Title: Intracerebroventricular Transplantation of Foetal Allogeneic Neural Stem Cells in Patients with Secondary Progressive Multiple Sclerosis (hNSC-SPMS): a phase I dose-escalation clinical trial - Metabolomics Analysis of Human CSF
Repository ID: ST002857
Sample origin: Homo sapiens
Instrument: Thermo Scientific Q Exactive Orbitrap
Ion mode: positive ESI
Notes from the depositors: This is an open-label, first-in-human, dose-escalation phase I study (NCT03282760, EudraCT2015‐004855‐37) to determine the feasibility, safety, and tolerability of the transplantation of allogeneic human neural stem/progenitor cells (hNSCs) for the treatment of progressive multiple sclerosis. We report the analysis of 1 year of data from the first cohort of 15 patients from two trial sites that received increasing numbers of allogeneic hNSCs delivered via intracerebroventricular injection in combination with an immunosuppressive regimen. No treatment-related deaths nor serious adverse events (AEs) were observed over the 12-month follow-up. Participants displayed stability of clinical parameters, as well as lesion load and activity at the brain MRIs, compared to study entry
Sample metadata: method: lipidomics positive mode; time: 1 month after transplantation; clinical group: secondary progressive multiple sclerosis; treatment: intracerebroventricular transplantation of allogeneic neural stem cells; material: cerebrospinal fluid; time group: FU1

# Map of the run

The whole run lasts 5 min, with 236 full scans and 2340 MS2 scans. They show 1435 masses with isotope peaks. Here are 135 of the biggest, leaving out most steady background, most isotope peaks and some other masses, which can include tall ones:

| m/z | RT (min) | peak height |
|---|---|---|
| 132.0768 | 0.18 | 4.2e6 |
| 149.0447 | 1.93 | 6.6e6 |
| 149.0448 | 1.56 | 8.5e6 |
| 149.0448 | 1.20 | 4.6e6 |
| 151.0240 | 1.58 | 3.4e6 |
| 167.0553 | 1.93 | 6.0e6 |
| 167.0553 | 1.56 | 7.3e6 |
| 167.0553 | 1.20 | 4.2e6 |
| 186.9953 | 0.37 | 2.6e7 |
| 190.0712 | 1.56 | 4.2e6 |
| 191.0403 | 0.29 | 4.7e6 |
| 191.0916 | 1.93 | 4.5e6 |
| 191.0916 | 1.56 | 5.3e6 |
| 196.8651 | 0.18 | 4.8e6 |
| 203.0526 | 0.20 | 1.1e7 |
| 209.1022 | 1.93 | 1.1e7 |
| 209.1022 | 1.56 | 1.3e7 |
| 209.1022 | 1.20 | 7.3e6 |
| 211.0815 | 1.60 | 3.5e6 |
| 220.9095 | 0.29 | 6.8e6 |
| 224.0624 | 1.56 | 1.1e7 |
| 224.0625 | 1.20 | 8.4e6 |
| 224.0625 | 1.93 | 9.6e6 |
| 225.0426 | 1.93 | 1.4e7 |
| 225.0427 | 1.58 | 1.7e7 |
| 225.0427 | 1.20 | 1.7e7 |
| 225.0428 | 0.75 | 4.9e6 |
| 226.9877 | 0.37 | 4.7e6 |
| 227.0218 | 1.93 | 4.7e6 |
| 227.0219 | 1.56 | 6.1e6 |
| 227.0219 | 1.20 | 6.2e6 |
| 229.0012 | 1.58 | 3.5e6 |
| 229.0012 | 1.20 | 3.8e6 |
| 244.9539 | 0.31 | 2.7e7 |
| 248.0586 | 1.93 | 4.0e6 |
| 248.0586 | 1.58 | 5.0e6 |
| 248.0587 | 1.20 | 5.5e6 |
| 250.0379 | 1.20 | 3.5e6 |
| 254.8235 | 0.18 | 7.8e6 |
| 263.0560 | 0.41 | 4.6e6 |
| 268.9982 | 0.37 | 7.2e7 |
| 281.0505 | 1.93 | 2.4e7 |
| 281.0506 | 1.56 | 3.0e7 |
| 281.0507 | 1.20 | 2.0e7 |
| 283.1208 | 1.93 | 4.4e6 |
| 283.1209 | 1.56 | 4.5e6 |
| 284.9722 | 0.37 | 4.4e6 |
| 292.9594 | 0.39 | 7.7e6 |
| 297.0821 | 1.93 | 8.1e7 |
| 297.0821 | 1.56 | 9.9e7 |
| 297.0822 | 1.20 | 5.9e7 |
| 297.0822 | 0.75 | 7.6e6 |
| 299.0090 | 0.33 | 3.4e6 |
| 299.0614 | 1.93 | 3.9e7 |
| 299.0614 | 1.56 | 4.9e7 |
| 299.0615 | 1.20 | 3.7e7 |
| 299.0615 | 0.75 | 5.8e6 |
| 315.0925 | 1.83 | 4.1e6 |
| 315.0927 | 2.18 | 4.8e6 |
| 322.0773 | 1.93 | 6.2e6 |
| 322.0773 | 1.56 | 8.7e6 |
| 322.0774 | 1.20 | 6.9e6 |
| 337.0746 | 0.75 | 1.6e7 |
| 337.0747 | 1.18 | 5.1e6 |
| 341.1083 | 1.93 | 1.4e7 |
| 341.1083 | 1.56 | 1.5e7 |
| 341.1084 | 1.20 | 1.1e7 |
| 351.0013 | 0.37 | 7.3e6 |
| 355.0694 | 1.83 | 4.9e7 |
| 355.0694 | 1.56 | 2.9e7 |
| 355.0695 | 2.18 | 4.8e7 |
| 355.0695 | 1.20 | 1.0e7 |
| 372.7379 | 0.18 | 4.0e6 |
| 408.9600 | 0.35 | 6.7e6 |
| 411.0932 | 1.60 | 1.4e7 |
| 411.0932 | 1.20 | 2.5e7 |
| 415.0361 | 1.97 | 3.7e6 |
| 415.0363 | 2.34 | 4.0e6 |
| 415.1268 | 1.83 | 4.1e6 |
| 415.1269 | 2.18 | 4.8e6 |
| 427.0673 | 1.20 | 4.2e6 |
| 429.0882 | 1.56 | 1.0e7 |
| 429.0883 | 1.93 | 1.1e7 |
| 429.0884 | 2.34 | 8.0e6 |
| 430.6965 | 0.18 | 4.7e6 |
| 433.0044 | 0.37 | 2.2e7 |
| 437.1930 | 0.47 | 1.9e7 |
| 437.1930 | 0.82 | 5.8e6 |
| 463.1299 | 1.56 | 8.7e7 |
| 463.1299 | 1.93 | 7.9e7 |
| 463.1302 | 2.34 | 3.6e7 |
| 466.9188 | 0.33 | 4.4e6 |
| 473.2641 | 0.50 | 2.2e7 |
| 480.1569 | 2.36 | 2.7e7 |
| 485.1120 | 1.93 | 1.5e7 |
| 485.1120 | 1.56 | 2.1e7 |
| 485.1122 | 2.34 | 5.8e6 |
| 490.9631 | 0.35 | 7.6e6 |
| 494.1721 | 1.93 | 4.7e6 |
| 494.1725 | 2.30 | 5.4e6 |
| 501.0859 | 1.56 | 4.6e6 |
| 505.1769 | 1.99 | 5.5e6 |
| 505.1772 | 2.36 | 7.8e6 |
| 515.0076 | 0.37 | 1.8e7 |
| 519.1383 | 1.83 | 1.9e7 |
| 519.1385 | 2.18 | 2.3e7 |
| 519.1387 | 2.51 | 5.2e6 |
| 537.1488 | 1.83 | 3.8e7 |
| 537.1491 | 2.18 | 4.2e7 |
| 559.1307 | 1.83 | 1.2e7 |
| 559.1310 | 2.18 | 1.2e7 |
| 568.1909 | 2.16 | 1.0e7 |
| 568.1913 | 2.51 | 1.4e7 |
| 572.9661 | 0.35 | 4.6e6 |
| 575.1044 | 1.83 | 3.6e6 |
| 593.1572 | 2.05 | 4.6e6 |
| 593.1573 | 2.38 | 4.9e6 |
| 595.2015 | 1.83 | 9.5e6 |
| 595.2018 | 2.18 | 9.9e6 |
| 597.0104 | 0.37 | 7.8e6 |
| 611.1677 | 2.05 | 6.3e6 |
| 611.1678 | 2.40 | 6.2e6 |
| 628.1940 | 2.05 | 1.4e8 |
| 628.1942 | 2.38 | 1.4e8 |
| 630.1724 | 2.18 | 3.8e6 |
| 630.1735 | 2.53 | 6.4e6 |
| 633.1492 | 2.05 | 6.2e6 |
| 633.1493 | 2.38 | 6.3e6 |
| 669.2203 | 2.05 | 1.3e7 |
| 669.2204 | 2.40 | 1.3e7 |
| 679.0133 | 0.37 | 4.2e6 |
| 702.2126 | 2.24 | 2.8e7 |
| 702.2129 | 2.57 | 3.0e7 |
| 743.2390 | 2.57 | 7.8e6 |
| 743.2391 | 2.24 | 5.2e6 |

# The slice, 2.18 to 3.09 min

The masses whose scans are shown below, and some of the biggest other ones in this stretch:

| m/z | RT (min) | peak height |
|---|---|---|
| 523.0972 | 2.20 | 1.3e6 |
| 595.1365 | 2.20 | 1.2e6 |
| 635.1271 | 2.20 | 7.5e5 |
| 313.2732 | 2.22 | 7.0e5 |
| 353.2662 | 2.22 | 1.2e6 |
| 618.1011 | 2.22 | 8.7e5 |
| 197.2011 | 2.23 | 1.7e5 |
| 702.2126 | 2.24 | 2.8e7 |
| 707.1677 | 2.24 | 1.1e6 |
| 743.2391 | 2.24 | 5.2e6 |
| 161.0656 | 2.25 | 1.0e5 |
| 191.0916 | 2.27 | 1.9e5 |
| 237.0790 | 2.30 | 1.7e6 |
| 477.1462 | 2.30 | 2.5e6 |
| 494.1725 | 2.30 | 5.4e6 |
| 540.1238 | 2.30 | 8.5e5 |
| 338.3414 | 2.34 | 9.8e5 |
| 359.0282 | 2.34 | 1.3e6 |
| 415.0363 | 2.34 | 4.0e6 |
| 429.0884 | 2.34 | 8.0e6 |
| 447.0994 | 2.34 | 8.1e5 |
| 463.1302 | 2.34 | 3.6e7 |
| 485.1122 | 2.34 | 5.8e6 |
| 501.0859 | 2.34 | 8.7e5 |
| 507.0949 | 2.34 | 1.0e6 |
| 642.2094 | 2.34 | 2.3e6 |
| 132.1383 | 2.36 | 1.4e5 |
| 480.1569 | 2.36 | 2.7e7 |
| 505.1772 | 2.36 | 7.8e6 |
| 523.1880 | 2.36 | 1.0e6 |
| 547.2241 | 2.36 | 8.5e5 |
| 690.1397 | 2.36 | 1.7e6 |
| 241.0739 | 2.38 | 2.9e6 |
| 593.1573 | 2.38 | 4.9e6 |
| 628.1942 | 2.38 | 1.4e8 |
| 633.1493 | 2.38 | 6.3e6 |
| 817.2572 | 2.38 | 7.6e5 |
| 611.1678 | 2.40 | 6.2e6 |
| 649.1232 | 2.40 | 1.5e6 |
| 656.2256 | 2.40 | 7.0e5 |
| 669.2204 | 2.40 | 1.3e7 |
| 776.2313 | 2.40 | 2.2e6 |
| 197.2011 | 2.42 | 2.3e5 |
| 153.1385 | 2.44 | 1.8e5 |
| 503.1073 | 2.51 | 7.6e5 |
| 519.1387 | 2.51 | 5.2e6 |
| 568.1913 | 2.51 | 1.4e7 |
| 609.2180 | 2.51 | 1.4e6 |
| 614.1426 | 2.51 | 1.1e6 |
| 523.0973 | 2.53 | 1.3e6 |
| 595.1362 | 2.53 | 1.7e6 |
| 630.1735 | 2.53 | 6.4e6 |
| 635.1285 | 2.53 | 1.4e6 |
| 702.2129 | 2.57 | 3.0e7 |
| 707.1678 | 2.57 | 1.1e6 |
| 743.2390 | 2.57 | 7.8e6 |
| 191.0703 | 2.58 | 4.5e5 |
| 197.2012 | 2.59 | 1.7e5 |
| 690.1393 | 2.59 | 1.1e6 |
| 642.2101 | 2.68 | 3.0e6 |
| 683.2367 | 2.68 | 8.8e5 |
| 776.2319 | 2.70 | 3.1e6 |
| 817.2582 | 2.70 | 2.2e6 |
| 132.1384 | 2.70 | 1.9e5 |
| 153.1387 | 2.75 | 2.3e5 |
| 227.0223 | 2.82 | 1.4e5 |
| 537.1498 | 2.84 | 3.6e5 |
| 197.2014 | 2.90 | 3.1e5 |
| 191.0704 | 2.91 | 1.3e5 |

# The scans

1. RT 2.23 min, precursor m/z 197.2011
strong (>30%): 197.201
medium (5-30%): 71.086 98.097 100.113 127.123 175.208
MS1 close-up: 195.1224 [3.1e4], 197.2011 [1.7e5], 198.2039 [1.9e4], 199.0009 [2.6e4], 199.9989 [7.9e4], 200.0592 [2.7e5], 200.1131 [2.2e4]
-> Composition C12H25N2+; not identified further.
Peak formulas, by exact mass:
71.086 C5H11+ loss of C7H14N2
98.097 C6H12N+ loss of C6H13N
100.113 C6H14N+ loss of C6H11N
127.123 C7H15N2+ loss of C5H10
197.201 C12H25N2+ (precursor)

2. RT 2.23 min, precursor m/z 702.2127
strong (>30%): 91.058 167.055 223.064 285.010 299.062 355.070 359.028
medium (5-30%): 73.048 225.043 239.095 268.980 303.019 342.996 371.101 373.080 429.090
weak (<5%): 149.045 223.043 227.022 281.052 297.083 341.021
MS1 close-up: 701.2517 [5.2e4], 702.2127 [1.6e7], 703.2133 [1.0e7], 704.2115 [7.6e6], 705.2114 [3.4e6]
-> Reads as siloxane background ion.

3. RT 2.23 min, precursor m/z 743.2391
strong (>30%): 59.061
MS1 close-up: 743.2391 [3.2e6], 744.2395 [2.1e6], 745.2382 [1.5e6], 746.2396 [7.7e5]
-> Ranked ion formulas (unconfirmed): C27H44N4O18P+, score 0.13.

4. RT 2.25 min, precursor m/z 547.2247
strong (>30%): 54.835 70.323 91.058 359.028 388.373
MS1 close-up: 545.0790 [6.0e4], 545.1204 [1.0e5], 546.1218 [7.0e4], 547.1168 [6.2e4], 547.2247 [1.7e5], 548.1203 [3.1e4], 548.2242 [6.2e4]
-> Reads as siloxane background ion. This scan alone may not settle the call.

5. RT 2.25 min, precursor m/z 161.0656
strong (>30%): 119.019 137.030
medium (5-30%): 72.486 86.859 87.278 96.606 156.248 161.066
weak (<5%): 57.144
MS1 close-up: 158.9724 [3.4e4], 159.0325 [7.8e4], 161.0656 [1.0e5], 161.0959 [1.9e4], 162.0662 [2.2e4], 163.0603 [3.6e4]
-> Probably not a sample metabolite as such: magnesium adduct ion, MgC5H13O4+.

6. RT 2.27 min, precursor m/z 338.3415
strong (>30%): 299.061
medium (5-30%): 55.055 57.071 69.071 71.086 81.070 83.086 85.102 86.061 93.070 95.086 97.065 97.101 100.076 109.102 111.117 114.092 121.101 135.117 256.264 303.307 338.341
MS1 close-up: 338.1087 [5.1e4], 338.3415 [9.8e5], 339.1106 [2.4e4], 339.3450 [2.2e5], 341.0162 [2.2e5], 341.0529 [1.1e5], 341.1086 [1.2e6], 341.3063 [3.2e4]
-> Composition C22H44NO+; not identified further.
Peak formulas, by exact mass:
55.055 C4H7+
57.071 C4H9+
69.071 C5H9+
71.086 C5H11+
81.070 C6H9+
83.086 C6H11+
85.102 C6H13+
86.061 C4H8NO+
93.070 C7H9+
95.086 C7H11+
97.065 C6H9O+
97.101 C7H13+
100.076 C5H10NO+
109.102 C8H13+
111.117 C8H15+
114.092 C6H12NO+
121.101 C9H13+
135.117 C10H15+
256.264 C16H34NO+ loss of C6H10
303.307 C22H39+ loss of H2O + NH3
338.341 C22H44NO+ (precursor)

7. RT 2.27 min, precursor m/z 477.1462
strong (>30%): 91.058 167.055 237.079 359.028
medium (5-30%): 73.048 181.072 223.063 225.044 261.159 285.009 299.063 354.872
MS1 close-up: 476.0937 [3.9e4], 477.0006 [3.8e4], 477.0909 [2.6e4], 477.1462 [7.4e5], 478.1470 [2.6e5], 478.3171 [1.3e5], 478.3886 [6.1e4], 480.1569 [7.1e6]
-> Reads as siloxane background ion.

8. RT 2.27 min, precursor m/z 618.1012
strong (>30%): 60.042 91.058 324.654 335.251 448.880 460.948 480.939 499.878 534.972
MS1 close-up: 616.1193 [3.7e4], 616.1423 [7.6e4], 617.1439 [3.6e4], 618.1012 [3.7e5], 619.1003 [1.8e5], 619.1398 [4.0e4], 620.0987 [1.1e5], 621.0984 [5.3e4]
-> Reads as inorganic or metal-containing ion.

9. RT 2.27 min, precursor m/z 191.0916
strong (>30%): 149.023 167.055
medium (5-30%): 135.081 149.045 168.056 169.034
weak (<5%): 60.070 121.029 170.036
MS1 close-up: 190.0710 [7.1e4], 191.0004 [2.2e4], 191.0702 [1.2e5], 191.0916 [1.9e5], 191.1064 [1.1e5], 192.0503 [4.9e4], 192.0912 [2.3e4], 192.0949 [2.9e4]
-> Reads as siloxane background ion. This scan alone may not settle the call. The spectrum may be mixed.

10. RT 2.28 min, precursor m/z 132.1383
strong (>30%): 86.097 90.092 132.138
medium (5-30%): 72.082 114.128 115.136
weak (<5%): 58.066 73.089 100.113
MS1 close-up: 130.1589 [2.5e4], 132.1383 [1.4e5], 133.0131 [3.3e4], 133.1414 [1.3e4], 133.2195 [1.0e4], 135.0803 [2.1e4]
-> Composition C7H18NO+; not identified further.
Peak formulas, by exact mass:
58.066 C3H8N+ loss of C4H10O
72.082 C4H10N+ loss of C3H8O
86.097 C5H12N+ loss of C2H6O
90.092 C4H12NO+ loss of C3H6
100.113 C6H14N+ loss of CH4O
114.128 C7H16N+ loss of H2O
132.138 C7H18NO+ (precursor)

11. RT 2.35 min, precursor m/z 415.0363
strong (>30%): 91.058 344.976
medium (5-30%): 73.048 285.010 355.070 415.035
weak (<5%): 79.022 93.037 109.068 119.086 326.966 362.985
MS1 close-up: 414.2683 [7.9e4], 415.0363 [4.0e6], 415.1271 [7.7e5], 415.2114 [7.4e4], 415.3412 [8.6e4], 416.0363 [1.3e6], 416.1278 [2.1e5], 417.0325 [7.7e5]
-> Level 4: C13H18O11S2 | [M+H]+.
Peak formulas, by exact mass:
91.058 C4H11S+
119.086 C9H11+
285.010 C8H13O7S2+ loss of C5H6O4
344.976 C12H9O8S2+
355.070 C12H19O10S+ loss of COS
415.035 C13H19O11S2+ (precursor)

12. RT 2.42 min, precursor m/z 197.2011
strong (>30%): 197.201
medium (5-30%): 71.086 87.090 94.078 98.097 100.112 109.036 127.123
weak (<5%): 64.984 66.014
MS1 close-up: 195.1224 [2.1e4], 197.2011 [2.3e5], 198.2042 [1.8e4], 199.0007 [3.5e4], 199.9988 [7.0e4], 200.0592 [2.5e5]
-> Composition C12H25N2+; not identified further.
Peak formulas, by exact mass:
71.086 C5H11+ loss of C7H14N2
98.097 C6H12N+ loss of C6H13N
100.112 C6H14N+ loss of C6H11N
127.123 C7H15N2+ loss of C5H10
197.201 C12H25N2+ (precursor)

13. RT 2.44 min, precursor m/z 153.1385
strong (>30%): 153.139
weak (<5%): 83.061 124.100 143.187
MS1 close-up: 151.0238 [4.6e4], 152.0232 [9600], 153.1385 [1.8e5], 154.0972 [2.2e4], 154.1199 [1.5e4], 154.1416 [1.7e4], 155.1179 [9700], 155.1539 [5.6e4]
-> Composition C9H17N2+; not identified further.
Peak formulas, by exact mass:
83.061 C4H7N2+ loss of C5H10
153.139 C9H17N2+ (precursor)

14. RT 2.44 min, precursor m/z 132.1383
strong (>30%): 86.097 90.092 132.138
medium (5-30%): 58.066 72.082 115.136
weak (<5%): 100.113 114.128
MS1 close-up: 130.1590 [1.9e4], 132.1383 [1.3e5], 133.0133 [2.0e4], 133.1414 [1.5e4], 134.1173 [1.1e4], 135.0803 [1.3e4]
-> Composition C7H18NO+; not identified further.
Peak formulas, by exact mass:
58.066 C3H8N+ loss of C4H10O
72.082 C4H10N+ loss of C3H8O
86.097 C5H12N+ loss of C2H6O
90.092 C4H12NO+ loss of C3H6
100.113 C6H14N+ loss of CH4O
114.128 C7H16N+ loss of H2O
132.138 C7H18NO+ (precursor)

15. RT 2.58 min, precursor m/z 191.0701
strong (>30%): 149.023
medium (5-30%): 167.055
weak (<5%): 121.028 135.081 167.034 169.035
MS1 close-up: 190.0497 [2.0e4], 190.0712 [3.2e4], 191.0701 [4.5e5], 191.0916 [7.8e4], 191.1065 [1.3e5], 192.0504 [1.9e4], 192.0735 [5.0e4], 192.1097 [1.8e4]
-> Composition C11H11O3+; not identified further.
Peak formulas, by exact mass:
149.023 C8H5O3+ loss of C3H6
Candidates for C11H12O4 [M+H-H2O]+, with the chance of each:
2-propoxycarbonylbenzoic acid, CCCOC(=O)c1ccccc1C(=O)O (40%)
something else (60%)

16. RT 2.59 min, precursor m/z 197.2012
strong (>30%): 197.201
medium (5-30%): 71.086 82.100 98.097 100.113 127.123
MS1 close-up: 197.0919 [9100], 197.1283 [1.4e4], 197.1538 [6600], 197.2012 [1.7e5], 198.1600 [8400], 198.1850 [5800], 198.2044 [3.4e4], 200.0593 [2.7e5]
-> Composition C12H25N2+; not identified further.
Peak formulas, by exact mass:
71.086 C5H11+ loss of C7H14N2
98.097 C6H12N+ loss of C6H13N
100.113 C6H14N+ loss of C6H11N
127.123 C7H15N2+ loss of C5H10
197.201 C12H25N2+ (precursor)

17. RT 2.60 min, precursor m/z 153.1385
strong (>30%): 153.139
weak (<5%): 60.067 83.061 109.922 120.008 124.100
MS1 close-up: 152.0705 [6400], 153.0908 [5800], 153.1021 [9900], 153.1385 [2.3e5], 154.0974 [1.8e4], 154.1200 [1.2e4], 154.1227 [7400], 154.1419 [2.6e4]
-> Composition C9H17N2+; not identified further.
Peak formulas, by exact mass:
83.061 C4H7N2+ loss of C5H10
153.139 C9H17N2+ (precursor)

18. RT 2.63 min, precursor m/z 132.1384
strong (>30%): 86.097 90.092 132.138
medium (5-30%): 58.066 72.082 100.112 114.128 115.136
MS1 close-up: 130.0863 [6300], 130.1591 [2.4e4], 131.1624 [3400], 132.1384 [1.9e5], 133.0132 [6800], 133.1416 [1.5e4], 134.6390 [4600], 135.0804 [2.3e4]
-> Composition C7H18NO+; not identified further. Class: Organonitrogen compounds.
Peak formulas, by exact mass:
58.066 C3H8N+ loss of C4H10O
72.082 C4H10N+ loss of C3H8O
86.097 C5H12N+ loss of C2H6O
90.092 C4H12NO+ loss of C3H6
100.112 C6H14N+ loss of CH4O
114.128 C7H16N+ loss of H2O
132.138 C7H18NO+ (precursor)

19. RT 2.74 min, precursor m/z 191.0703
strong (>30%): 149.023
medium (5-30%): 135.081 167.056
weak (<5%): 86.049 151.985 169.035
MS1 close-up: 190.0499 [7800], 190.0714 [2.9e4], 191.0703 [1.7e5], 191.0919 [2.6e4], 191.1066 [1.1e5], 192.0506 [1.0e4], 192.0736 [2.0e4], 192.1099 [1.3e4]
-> Composition C11H11O3+; not identified further.
Peak formulas, by exact mass:
135.081 C9H11O+ loss of C2O2
149.023 C8H5O3+ loss of C3H6
Candidates for C11H12O4 [M+H-H2O]+, with the chance of each:
2-propoxycarbonylbenzoic acid, CCCOC(=O)c1ccccc1C(=O)O (40%)
something else (60%)

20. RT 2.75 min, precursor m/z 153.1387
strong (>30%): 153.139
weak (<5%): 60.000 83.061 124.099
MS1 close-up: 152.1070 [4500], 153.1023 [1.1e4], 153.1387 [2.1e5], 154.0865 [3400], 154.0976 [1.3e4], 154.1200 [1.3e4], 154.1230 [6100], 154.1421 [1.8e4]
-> Composition C9H17N2+; not identified further.
Peak formulas, by exact mass:
83.061 C4H7N2+ loss of C5H10
153.139 C9H17N2+ (precursor)

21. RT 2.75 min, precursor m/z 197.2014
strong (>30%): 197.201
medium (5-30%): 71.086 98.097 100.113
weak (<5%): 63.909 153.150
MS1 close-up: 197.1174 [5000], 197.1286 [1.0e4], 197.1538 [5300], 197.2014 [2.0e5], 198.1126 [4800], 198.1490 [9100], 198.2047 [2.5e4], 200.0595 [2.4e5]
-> Ion formula probably C12H25N2+.
Peak formulas, by exact mass:
71.086 C5H11+ loss of C7H14N2
98.097 C6H12N+ loss of C6H13N
100.113 C6H14N+ loss of C6H11N
197.201 C12H25N2+ (precursor)

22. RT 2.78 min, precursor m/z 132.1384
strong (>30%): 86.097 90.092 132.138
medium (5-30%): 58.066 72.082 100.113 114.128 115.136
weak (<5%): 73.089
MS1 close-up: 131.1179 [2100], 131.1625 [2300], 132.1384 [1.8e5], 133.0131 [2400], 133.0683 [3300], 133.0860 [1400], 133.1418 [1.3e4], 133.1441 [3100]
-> Composition C7H18NO+; not identified further. Class: Organonitrogen compounds.
Peak formulas, by exact mass:
58.066 C3H8N+ loss of C4H10O
72.082 C4H10N+ loss of C3H8O
86.097 C5H12N+ loss of C2H6O
90.092 C4H12NO+ loss of C3H6
100.113 C6H14N+ loss of CH4O
114.128 C7H16N+ loss of H2O
132.138 C7H18NO+ (precursor)

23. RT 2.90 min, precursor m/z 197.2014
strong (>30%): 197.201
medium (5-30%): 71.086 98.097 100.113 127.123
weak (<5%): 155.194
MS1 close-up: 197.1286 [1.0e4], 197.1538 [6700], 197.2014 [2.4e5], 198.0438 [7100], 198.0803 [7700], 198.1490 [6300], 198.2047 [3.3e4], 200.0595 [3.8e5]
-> Composition C12H25N2+; not identified further.
Peak formulas, by exact mass:
71.086 C5H11+ loss of C7H14N2
98.097 C6H12N+ loss of C6H13N
100.113 C6H14N+ loss of C6H11N
127.123 C7H15N2+ loss of C5H10
197.201 C12H25N2+ (precursor)

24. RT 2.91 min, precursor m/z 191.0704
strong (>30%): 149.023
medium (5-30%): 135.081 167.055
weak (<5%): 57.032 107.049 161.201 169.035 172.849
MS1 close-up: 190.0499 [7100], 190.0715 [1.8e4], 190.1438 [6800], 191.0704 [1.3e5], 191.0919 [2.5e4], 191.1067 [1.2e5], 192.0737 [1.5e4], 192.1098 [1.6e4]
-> Composition C11H11O3+; not identified further.
Peak formulas, by exact mass:
135.081 C9H11O+ loss of C2O2
149.023 C8H5O3+ loss of C3H6
Candidates for C11H12O4 [M+H-H2O]+, with the chance of each:
2-propoxycarbonylbenzoic acid, CCCOC(=O)c1ccccc1C(=O)O (40%)
something else (60%)

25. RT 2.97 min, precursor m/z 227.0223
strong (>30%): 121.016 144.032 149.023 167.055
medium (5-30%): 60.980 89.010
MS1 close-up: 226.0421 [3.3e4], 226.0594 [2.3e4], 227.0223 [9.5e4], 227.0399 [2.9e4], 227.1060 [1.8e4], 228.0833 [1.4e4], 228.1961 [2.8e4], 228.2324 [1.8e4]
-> Reads as siloxane background ion. The spectrum may be mixed.

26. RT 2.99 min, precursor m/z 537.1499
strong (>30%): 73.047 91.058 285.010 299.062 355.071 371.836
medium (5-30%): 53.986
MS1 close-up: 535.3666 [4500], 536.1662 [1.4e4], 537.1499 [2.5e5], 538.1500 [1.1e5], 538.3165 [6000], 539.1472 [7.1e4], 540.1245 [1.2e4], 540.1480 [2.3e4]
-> Reads as siloxane background ion.

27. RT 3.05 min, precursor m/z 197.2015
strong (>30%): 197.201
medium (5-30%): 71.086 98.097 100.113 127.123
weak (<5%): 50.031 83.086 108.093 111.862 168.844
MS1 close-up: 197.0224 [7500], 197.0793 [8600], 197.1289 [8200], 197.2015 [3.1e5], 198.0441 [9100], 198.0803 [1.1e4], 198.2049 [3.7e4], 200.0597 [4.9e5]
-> Composition C12H25N2+; not identified further.
Peak formulas, by exact mass:
71.086 C5H11+ loss of C7H14N2
83.086 C6H11+ loss of C6H14N2
98.097 C6H12N+ loss of C6H13N
100.113 C6H14N+ loss of C6H11N
127.123 C7H15N2+ loss of C5H10
197.201 C12H25N2+ (precursor)

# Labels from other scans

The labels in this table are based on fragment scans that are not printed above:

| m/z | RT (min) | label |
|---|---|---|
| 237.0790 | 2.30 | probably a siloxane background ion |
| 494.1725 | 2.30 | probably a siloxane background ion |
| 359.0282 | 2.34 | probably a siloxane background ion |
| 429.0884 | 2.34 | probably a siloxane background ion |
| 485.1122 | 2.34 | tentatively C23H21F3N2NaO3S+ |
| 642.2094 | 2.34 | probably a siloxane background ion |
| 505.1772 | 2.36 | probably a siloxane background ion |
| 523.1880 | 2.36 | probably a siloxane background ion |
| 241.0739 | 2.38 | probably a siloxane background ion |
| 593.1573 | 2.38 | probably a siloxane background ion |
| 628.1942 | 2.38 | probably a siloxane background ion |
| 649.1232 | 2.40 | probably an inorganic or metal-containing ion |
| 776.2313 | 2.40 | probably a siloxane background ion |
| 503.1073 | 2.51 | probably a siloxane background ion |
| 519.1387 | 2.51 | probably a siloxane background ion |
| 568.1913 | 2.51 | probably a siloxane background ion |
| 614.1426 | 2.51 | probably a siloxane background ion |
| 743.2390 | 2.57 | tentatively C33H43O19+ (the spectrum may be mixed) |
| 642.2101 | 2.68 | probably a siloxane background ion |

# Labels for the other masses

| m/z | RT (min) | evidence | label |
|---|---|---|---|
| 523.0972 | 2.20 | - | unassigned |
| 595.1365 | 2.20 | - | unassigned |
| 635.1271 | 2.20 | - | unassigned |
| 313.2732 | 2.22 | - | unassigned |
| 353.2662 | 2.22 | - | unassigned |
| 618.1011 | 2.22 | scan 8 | probably an inorganic or metal-containing ion |
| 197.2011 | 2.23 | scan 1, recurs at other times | C12H25N2+ (perhaps background, or a peak's tail) |
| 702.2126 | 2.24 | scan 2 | probably a siloxane background ion |
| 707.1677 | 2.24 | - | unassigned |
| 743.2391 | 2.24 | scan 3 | unassigned |
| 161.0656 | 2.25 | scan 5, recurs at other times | probably a magnesium adduct ion (perhaps background, or a peak's tail) |
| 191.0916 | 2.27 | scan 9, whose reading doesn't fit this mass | unassigned |
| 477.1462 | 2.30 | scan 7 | probably a siloxane background ion |
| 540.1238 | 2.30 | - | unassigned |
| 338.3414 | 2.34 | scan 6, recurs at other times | C22H44NO+ (perhaps background, or a peak's tail) |
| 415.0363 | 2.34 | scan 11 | probably C13H18O11S2 [M+H]+ |
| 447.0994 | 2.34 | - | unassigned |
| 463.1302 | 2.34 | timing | probably [M+H]+ of the molecule that gives 485.1122 (tentatively C23H21F3N2O3S) |
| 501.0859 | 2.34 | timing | probably [M+K]+ of the molecule that gives 485.1122 (tentatively C23H21F3N2O3S) |
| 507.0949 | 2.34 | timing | probably [M+2Na-H]+ of the molecule that gives 485.1122 (tentatively C23H21F3N2O3S) |
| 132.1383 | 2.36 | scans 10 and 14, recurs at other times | C7H18NO+ (perhaps background, or a peak's tail) |
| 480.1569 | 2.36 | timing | probably [M+NH4]+ of the molecule that gives 485.1122 (tentatively C23H21F3N2O3S) |
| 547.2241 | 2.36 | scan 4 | probably a siloxane background ion |
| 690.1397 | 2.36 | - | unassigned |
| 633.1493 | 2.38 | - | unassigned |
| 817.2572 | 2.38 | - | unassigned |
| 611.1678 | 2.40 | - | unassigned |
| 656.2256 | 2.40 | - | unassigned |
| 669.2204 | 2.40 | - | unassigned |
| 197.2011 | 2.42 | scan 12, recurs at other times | C12H25N2+ (perhaps background, or a peak's tail) |
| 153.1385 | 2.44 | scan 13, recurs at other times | C9H17N2+ (perhaps background, or a peak's tail) |
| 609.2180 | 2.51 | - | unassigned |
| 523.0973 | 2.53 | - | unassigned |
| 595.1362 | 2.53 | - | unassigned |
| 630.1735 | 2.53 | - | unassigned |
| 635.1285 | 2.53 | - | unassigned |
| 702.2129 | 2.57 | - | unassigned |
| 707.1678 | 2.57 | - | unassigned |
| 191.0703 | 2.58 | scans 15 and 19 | C11H11O3+ |
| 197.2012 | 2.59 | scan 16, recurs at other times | C12H25N2+ (perhaps background, or a peak's tail) |
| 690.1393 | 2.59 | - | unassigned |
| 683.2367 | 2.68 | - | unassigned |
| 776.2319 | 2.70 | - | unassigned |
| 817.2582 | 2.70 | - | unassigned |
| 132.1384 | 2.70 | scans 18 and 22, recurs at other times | C7H18NO+ (perhaps background, or a peak's tail) |
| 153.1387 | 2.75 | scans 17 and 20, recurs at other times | C9H17N2+ (perhaps background, or a peak's tail) |
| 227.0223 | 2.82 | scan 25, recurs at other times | probably a siloxane background ion (perhaps background, or a peak's tail) |
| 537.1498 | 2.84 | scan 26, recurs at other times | probably a siloxane background ion (perhaps background, or a peak's tail) |
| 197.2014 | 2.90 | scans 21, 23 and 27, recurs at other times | tentatively C12H25N2+ (perhaps background, or a peak's tail) |
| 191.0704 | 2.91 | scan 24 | C11H11O3+ |

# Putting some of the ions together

- At 2.34 min, 5 masses probably come from one molecule, C23H21F3N2O3S: 485.1122 [M+Na]+, 463.1302 [M+H]+, 480.1569 [M+NH4]+, 501.0859 [M+K]+ and 507.0949 [M+2Na-H]+.